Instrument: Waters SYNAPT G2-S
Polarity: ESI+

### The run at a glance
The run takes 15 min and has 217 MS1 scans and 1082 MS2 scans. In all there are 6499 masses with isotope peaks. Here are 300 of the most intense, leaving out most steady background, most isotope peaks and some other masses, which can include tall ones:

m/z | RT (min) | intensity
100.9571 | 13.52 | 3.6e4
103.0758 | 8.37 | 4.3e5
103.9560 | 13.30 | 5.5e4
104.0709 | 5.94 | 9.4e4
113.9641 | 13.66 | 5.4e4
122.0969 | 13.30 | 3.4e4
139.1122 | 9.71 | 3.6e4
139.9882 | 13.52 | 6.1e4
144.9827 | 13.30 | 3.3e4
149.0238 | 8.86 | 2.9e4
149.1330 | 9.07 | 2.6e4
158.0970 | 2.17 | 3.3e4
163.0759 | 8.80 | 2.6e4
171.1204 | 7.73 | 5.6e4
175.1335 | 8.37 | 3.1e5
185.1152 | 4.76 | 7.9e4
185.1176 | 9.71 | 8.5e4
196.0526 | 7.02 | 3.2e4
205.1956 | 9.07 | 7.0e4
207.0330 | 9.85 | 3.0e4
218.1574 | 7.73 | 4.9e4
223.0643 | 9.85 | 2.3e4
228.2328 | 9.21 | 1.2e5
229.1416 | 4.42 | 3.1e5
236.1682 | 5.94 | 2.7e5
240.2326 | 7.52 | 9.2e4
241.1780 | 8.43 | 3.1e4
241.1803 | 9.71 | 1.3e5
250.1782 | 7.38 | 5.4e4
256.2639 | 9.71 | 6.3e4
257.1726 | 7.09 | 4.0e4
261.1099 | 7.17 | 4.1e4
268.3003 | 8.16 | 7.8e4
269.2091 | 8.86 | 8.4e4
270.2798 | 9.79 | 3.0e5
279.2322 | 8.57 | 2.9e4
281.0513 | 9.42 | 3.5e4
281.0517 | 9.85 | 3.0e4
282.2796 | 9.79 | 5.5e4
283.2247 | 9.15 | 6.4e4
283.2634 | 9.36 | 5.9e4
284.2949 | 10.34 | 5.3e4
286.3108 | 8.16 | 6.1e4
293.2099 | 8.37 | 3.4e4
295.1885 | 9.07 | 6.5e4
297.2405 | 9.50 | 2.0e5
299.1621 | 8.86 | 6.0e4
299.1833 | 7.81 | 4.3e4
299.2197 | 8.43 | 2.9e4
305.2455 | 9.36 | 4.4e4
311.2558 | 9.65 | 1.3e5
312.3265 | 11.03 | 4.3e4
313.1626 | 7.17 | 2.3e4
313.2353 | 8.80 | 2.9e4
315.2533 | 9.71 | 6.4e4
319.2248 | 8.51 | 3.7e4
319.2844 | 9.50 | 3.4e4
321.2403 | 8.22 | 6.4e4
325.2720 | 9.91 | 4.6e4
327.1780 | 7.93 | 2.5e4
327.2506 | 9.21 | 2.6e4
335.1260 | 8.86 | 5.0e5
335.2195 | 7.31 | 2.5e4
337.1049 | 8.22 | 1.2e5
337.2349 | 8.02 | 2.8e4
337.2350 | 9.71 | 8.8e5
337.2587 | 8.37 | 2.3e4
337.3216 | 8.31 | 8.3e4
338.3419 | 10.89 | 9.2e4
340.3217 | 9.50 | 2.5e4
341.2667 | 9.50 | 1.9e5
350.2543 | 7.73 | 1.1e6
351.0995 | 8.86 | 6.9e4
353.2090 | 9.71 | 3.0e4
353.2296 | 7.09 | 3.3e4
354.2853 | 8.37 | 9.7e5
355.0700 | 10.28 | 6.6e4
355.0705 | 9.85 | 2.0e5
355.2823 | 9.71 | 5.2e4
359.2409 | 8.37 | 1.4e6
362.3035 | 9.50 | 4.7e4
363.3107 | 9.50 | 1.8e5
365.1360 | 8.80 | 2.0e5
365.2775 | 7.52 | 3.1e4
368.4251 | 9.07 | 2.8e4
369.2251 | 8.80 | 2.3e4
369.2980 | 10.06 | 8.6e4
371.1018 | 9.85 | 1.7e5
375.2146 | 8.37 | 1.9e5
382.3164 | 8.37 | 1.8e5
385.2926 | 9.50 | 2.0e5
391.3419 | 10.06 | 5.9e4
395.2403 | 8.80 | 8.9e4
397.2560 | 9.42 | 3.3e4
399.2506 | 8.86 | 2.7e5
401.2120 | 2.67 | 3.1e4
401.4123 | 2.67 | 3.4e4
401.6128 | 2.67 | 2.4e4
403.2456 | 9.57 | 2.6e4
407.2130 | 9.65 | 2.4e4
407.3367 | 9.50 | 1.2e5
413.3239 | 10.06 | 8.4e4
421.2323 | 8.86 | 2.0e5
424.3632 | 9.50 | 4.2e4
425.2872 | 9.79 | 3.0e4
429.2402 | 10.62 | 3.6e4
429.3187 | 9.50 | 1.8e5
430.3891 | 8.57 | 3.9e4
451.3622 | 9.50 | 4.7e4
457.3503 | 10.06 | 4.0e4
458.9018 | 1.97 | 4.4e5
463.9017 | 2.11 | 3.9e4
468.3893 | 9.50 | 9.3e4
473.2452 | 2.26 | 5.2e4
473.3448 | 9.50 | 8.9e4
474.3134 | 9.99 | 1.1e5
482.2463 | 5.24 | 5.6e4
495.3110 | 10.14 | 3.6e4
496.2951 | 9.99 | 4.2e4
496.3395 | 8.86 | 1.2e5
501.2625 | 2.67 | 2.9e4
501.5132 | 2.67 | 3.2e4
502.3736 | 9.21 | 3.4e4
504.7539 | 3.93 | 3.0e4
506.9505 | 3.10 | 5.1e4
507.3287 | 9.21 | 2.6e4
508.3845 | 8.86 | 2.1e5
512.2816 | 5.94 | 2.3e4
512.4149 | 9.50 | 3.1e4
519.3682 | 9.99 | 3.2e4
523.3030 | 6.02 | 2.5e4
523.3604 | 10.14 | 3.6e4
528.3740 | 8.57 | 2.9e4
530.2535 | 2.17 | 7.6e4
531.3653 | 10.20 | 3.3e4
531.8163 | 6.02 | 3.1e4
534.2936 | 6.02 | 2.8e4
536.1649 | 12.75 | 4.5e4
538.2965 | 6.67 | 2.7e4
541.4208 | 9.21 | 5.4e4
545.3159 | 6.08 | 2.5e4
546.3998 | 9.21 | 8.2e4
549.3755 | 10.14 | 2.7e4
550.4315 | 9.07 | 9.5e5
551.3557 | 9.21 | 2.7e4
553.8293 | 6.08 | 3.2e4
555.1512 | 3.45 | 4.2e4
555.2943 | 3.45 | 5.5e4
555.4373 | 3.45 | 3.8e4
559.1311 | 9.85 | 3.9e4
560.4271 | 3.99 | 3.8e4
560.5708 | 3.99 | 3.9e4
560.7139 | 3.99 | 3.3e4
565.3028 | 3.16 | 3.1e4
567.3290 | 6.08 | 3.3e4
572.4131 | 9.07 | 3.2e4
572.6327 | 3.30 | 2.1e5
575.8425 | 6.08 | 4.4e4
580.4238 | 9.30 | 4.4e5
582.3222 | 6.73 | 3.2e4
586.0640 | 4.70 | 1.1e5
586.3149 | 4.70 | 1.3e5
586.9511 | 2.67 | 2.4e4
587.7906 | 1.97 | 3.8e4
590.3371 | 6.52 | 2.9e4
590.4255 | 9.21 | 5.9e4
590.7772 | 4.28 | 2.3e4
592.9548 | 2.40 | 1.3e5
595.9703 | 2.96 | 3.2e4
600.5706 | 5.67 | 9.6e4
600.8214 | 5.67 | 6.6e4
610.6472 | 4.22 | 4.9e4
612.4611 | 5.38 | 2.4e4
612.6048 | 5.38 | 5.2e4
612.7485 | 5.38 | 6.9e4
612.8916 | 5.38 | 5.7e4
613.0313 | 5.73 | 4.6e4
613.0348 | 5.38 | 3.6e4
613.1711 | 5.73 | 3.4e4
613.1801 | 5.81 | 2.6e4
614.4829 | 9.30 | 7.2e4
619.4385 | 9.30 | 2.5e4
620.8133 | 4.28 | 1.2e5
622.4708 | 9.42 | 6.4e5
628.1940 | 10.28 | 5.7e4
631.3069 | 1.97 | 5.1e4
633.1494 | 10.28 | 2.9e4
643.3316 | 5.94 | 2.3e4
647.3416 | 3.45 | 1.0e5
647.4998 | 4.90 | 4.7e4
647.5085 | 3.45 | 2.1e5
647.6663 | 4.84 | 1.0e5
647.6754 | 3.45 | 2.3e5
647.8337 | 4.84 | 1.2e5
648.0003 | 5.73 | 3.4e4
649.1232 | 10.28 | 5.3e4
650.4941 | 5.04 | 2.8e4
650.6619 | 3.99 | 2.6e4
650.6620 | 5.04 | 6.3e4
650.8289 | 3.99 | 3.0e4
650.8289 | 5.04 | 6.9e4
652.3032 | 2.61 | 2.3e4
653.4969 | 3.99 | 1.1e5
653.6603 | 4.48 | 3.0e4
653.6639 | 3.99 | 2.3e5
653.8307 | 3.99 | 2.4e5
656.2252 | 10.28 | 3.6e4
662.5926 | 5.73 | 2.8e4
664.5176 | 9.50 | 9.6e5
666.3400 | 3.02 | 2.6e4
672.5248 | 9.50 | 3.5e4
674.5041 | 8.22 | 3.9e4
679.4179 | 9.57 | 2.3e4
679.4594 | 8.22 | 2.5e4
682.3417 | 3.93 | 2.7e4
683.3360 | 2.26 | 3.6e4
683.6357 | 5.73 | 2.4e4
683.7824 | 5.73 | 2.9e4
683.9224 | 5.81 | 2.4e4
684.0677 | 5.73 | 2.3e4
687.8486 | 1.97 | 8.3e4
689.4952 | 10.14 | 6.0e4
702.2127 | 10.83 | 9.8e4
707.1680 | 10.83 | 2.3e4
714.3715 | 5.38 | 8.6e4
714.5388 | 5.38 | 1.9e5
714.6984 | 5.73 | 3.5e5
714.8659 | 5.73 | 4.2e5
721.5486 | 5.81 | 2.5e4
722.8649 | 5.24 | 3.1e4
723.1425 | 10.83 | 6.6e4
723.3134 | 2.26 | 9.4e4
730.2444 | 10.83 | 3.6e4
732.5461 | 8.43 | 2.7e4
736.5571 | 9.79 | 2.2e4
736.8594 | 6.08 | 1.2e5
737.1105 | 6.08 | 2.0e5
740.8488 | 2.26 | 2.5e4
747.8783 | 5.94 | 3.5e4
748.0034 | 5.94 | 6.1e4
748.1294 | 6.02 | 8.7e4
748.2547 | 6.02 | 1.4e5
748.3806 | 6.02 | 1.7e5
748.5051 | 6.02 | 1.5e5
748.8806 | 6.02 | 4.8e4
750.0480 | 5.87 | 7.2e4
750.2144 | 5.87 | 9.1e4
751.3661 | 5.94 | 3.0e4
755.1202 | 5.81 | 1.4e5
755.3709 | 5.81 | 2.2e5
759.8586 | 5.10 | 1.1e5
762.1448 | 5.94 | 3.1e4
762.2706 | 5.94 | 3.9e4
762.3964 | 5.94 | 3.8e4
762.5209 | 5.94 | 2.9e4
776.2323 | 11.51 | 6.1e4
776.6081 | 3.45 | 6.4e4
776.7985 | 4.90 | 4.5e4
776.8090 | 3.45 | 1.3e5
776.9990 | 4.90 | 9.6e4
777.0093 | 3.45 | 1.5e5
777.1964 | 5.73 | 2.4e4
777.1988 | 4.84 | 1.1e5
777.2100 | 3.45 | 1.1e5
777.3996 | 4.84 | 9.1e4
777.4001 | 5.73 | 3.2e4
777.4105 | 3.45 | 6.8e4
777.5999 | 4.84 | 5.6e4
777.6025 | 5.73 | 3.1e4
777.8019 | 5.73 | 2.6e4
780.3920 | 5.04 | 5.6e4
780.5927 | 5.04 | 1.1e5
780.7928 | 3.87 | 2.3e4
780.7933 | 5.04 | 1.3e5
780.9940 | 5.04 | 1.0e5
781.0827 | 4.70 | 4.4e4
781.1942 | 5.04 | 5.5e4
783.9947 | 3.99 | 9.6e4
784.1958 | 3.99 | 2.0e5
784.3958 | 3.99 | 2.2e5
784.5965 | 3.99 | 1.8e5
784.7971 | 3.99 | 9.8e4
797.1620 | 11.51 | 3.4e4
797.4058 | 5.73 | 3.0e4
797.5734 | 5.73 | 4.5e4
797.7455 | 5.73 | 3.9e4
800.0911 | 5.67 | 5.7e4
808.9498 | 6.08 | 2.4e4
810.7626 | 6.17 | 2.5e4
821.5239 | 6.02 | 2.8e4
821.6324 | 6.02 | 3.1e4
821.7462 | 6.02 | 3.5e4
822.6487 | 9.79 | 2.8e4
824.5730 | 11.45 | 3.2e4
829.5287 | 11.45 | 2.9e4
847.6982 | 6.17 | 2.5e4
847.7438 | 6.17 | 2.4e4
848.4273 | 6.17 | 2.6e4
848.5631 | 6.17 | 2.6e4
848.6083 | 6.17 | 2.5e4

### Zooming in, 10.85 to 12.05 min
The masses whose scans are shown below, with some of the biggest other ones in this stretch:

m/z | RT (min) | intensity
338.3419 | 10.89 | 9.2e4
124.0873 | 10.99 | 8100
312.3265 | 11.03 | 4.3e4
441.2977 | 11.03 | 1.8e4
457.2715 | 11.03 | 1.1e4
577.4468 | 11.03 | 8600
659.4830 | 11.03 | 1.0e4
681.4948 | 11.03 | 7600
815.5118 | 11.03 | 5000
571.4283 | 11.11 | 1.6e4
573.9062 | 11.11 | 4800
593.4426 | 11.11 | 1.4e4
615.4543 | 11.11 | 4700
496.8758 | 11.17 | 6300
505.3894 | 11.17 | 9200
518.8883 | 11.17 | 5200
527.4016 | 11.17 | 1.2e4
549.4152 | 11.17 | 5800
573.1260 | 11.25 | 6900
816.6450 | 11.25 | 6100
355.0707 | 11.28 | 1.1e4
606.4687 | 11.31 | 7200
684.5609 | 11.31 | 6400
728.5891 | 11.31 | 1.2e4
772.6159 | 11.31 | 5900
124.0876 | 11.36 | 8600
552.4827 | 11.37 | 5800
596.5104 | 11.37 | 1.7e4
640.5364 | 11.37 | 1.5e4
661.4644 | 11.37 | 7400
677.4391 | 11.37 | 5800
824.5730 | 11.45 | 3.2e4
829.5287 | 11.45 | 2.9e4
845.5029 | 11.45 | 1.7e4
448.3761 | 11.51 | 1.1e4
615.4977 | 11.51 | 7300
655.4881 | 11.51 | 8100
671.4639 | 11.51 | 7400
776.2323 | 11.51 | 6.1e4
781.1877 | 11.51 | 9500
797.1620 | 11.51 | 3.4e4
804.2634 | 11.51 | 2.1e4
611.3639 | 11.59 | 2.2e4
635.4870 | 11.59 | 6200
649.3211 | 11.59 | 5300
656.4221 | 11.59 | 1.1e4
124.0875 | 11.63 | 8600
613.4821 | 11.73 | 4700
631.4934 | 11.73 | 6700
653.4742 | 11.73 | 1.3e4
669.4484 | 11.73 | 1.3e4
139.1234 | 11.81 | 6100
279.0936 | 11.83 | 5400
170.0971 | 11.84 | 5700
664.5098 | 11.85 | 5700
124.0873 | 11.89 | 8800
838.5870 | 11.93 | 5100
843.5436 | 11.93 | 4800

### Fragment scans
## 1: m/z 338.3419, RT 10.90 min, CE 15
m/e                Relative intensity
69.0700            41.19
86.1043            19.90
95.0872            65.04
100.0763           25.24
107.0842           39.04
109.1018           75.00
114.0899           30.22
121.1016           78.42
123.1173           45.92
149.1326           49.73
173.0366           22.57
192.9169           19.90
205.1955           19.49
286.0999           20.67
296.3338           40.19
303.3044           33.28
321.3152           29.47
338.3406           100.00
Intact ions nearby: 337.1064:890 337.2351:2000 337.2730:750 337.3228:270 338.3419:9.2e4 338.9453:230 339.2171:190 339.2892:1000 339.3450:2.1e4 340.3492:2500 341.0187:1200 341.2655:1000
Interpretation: Ion formula probably C22H44NO+.

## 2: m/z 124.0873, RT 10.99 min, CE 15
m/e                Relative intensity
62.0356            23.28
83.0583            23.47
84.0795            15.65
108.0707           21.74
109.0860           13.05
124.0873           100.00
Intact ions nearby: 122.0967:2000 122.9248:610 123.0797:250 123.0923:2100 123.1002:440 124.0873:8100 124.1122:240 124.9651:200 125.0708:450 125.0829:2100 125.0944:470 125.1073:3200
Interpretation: Ion formula probably C6H10N3+. A better scan would help confirm this.

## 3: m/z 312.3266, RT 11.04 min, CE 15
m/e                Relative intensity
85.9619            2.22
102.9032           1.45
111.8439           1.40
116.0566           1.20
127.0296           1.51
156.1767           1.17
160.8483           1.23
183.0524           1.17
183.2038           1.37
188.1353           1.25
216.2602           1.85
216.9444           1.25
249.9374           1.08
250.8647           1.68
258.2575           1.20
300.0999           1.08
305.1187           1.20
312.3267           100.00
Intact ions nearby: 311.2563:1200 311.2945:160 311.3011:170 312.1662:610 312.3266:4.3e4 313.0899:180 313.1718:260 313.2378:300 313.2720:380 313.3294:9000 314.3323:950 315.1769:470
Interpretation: Ion formula C20H42NO+; adduct and structure open. A better scan would help confirm this.

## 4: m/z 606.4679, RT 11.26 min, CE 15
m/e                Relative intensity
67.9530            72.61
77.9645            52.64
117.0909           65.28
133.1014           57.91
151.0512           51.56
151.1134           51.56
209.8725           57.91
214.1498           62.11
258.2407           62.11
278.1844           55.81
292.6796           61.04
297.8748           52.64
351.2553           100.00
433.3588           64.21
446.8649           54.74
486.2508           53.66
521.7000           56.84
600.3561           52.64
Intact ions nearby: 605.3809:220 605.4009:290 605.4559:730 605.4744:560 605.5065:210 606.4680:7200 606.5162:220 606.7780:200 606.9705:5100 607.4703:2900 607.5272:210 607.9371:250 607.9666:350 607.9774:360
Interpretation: Reads as multiply charged ion. This ion alone may not settle the call. The spectrum may be mixed.

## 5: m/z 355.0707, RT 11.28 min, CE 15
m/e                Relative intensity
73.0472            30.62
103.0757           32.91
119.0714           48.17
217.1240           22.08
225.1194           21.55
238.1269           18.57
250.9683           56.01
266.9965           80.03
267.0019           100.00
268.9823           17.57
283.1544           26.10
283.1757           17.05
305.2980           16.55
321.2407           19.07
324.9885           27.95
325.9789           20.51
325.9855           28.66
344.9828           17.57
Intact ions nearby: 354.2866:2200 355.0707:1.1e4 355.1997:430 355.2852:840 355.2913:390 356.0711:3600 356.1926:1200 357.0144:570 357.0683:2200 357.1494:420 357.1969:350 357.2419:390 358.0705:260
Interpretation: Ion formula probably C19H16O5P+. Possibly formed in the source. Some main peaks are unassigned, so the spectrum may be mixed.

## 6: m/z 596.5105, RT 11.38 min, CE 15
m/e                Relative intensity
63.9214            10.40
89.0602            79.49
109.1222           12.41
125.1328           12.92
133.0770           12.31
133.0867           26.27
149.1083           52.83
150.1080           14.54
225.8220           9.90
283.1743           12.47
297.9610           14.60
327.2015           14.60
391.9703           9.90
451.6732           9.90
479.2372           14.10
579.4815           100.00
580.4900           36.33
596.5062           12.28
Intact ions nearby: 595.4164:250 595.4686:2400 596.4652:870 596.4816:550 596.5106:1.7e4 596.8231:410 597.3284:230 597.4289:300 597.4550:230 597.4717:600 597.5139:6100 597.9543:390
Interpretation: Not annotated.

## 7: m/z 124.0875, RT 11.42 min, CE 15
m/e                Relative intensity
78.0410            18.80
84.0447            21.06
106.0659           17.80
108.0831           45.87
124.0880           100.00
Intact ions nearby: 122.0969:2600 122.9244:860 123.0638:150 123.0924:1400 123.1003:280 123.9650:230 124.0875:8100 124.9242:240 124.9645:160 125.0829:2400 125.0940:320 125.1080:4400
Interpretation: Ion formula probably C6H10N3+. A better scan would help confirm this.

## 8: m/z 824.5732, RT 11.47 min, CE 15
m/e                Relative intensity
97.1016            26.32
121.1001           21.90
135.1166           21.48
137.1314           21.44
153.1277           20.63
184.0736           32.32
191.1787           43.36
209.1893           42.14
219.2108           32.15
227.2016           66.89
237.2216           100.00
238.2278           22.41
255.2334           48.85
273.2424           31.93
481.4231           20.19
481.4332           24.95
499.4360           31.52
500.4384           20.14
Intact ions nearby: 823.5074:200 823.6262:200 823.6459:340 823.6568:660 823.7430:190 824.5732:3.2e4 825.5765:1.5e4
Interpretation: No confident match or formula.

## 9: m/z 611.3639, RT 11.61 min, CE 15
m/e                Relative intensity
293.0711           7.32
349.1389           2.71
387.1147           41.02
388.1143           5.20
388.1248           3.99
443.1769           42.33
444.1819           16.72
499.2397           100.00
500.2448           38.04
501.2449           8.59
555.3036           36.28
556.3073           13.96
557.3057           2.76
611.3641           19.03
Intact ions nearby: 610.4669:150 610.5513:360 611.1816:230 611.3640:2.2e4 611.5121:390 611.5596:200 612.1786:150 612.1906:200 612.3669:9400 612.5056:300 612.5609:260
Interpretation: Ion formula probably C40H52O3P+.
Peak formulas, by exact mass: 611.3641 precursor | 555.3036 C36H44O3P+ (loss of C4H8) | 499.2397 C32H36O3P+ | 443.1769 C28H28O3P+ | 387.1147 C24H20O3P+
Possible structures for C40H51O3P [M+H]+ (probability): CC(C)(C)c1ccc(OP(Oc2ccc(-c3ccccc3)cc2)Oc2ccc(C(C)(C)C)cc2C(C)(C)C)c(C(C)(C)C)c1 (in silico): 10% | other: 90%

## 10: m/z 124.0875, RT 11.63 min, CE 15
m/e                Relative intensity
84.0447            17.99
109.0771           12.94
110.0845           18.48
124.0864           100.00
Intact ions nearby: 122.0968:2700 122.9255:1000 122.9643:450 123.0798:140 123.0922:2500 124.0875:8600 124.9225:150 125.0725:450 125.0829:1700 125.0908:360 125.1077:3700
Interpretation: Ion formula C6H10N3+; adduct and structure open. A better scan would help confirm this.

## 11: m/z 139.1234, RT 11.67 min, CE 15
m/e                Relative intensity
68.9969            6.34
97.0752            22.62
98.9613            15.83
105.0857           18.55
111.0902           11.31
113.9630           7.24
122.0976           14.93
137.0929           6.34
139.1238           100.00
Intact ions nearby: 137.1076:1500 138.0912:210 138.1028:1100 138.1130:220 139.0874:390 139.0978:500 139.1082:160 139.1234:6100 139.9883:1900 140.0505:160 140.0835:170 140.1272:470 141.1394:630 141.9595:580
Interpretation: Ion formula probably C8H15N2+. A better scan would help confirm this.

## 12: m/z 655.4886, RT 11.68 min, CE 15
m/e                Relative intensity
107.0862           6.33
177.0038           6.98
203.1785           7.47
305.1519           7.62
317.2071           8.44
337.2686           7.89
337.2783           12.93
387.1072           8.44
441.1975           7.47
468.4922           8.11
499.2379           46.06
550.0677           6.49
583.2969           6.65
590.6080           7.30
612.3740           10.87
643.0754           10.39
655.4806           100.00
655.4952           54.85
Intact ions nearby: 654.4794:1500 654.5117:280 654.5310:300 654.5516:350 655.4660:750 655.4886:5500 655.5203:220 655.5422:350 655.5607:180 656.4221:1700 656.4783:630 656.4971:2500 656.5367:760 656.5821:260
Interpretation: No confident match or formula.

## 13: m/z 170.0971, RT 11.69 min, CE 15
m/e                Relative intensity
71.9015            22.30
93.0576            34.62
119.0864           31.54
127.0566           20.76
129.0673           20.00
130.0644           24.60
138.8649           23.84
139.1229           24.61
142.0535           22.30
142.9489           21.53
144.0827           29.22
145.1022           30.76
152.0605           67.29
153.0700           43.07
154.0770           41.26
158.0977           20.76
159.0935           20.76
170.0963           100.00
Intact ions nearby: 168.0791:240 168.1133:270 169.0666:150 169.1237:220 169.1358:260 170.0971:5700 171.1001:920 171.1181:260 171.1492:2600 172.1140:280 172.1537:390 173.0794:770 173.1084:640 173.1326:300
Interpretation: Ion formula C12H12N+; adduct and structure open. A better scan would help confirm this. Some main peaks are unassigned, so the spectrum may be mixed.

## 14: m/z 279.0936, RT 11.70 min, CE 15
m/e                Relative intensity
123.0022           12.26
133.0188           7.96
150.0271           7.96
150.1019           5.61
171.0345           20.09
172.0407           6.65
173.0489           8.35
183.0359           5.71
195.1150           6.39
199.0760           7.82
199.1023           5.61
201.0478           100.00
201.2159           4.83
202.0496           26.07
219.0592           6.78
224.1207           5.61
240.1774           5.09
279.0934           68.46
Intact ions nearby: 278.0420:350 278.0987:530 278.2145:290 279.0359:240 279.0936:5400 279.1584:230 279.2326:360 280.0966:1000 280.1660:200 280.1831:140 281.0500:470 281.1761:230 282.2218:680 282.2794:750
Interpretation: Best structure, with high confidence: Triphenylphosphine oxide, O=P(c1ccccc1)(c1ccccc1)c1ccccc1 (C18H15OP, [M+H]+). Class: Benzene and substituted derivatives.
Peak formulas, by exact mass: 279.0934 precursor | 201.0478 C12H10OP+ (loss of C6H6)
Possible structures for C18H15OP [M+H]+ (probability): Triphenylphosphine oxide, O=P(c1ccccc1)(c1ccccc1)c1ccccc1: 100% | other: 0%

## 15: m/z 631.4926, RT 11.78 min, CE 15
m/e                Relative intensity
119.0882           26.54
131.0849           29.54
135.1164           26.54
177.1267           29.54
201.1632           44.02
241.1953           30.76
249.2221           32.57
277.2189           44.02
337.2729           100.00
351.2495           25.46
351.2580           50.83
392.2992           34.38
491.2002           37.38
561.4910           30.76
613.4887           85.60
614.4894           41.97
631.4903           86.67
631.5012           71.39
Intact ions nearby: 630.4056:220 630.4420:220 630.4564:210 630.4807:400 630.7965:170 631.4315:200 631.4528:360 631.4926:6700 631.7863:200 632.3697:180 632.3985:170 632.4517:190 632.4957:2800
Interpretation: No confident match or formula.

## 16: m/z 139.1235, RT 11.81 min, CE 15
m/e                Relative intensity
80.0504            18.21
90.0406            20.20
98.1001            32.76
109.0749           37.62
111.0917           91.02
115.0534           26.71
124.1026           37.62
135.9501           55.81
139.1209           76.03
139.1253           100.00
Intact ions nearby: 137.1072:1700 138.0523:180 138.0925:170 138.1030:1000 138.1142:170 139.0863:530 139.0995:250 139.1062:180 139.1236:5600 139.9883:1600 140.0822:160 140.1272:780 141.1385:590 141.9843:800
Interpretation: Ion formula probably C8H15N2+. A better scan would help confirm this.

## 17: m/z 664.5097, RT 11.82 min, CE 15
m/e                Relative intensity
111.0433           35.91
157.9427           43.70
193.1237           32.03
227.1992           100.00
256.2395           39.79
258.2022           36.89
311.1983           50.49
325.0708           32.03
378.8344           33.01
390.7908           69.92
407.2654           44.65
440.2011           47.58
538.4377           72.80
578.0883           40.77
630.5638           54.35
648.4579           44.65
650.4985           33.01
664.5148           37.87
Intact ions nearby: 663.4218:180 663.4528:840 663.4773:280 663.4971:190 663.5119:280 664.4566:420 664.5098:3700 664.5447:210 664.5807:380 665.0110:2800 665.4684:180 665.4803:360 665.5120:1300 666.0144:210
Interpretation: Reads as multiply charged ion. This ion alone may not settle the call. The spectrum may be mixed.

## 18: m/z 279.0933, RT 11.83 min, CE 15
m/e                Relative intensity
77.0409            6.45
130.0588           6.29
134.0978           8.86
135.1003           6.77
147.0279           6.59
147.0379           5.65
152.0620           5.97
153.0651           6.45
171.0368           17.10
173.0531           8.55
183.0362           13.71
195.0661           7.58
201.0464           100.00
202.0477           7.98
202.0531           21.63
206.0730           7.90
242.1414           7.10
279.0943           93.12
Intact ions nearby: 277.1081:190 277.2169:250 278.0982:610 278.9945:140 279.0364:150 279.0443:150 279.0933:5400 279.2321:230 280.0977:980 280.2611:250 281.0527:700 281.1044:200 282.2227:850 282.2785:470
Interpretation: [M+H]+ of C18H15OP; best candidate, uncertain: Triphenylphosphine oxide, O=P(c1ccccc1)(c1ccccc1)c1ccccc1.
Peak formulas, by exact mass: 279.0943 precursor | 202.0531 C12H11OP+• | 201.0464 C12H10OP+ (loss of C6H6)
Possible structures for C18H15OP [M+H]+ (probability): Triphenylphosphine oxide, O=P(c1ccccc1)(c1ccccc1)c1ccccc1: 61% | other: 39%

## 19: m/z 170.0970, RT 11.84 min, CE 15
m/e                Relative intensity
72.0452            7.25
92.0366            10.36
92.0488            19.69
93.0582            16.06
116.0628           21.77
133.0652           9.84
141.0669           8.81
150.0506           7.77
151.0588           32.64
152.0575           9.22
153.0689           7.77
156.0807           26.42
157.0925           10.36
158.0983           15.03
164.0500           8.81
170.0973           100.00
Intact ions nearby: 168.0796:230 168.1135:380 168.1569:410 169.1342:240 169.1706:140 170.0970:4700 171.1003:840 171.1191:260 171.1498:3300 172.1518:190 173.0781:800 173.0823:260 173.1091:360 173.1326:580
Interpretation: Ion formula probably C12H12N+. A better scan would help confirm this.

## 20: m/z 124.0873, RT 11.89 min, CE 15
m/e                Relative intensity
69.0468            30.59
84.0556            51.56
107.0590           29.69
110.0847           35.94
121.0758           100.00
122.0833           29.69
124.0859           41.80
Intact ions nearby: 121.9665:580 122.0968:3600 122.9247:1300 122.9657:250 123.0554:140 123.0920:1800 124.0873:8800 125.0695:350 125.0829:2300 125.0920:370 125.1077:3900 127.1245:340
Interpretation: Ion formula probably C6H10N3+. A better scan would help confirm this.

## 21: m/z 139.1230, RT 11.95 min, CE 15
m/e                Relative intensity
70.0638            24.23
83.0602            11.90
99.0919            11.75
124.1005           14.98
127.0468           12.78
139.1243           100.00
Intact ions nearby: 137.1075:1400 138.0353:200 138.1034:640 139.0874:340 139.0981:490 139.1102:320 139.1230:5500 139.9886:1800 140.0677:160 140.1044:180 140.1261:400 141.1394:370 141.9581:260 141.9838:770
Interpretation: Ion formula C8H15N2+; adduct and structure open.
Peak formulas, by exact mass: 139.1243 precursor | 99.0919 C5H11N2+ (loss of C3H4) | 83.0602 C4H7N2+ (loss of C4H8)

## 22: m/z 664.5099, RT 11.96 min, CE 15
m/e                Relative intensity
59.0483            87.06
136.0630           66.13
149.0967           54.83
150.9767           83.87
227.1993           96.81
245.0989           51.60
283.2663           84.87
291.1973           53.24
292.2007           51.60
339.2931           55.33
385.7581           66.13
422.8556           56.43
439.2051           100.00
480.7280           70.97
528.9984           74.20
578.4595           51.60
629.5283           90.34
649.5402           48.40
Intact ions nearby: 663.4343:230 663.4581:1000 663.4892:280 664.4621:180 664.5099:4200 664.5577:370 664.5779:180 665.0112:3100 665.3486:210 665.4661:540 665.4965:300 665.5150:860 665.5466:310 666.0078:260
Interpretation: Reads as multiply charged ion. This ion alone may not settle the call. The spectrum may be mixed.

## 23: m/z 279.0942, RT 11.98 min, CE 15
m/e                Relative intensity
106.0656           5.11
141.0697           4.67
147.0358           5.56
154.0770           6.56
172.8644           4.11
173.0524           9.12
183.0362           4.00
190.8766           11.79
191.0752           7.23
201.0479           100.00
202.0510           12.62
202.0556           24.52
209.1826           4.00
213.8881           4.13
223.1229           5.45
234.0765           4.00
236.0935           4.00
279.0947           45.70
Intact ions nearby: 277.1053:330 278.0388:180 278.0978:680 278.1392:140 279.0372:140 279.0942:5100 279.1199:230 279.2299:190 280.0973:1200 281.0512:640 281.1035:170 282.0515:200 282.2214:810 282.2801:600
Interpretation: [M+H]+ of C18H15OP; best candidate, uncertain: Triphenylphosphine oxide, O=P(c1ccccc1)(c1ccccc1)c1ccccc1.
Peak formulas, by exact mass: 279.0947 precursor | 202.0556 C12H11OP+• | 201.0479 C12H10OP+ (loss of C6H6)
Possible structures for C18H15OP [M+H]+ (probability): Triphenylphosphine oxide, O=P(c1ccccc1)(c1ccccc1)c1ccccc1: 61% | other: 39%

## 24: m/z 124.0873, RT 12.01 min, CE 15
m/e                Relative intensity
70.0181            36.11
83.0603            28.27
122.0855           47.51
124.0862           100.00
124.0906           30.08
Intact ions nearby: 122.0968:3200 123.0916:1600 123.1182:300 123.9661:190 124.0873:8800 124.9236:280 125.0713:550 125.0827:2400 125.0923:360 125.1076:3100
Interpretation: Ion formula probably C6H10N3+. A better scan would help confirm this.

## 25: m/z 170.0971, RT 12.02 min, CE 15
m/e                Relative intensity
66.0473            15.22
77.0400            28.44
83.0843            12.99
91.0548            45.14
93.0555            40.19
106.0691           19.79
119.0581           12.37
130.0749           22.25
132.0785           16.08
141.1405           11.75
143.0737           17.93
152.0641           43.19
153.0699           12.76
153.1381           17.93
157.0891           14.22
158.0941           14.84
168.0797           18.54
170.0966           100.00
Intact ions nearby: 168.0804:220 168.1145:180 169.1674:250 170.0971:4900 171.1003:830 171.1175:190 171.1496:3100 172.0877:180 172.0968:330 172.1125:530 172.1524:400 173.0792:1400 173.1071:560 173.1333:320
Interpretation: Ion formula C12H12N+; adduct and structure open. A better scan would help confirm this.

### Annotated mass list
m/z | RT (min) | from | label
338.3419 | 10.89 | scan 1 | tentatively C22H44NO+
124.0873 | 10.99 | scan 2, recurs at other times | tentatively C6H10N3+ (perhaps background, or a peak's tail)
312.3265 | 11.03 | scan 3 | probably C20H42NO+
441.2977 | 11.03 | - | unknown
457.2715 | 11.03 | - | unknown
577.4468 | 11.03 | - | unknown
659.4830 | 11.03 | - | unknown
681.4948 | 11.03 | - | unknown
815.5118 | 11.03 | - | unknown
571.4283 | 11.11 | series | probably an ethoxylated polymer, one of a series with steps of C2H4O
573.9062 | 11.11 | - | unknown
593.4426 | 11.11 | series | probably an ethoxylated polymer, one of a series with steps of C2H4O
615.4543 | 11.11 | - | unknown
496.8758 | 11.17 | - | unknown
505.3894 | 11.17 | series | probably an ethoxylated polymer, one of a series with steps of C2H4O
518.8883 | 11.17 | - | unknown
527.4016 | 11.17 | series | probably an ethoxylated polymer, one of a series with steps of C2H4O
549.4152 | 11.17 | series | probably an ethoxylated polymer, one of a series with steps of C2H4O
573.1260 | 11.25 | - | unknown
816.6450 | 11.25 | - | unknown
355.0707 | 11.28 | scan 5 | tentatively C19H16O5P+ (the spectrum may be mixed)
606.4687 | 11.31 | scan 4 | probably a multiply charged ion
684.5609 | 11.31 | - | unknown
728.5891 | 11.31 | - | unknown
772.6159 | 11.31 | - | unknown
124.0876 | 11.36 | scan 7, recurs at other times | tentatively C6H10N3+ (perhaps background, or a peak's tail)
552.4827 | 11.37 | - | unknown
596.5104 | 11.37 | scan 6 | unknown
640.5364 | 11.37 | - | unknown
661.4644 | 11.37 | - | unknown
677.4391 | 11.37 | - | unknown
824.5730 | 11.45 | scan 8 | unknown
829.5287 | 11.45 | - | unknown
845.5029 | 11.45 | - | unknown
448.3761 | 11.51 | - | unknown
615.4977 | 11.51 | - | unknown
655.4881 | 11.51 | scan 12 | unknown
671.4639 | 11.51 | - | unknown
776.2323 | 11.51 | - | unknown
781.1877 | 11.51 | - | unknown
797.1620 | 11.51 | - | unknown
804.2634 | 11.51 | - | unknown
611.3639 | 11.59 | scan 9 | tentatively C40H52O3P+
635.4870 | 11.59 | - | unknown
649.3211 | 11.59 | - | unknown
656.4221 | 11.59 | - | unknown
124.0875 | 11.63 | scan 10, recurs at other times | probably C6H10N3+ (perhaps background, or a peak's tail)
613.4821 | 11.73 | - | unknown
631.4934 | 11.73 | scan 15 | unknown
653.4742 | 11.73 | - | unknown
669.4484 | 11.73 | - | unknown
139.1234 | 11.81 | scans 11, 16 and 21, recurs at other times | tentatively C8H15N2+ (perhaps background, or a peak's tail)
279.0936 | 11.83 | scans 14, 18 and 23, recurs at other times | Triphenylphosphine oxide, C18H15OP [M+H]+, usually a lab contaminant (perhaps background, or a peak's tail)
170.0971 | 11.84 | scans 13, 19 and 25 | probably C12H12N+ (the spectrum may be mixed)
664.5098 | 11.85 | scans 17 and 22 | probably a multiply charged ion
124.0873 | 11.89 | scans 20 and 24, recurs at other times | tentatively C6H10N3+ (perhaps background, or a peak's tail)
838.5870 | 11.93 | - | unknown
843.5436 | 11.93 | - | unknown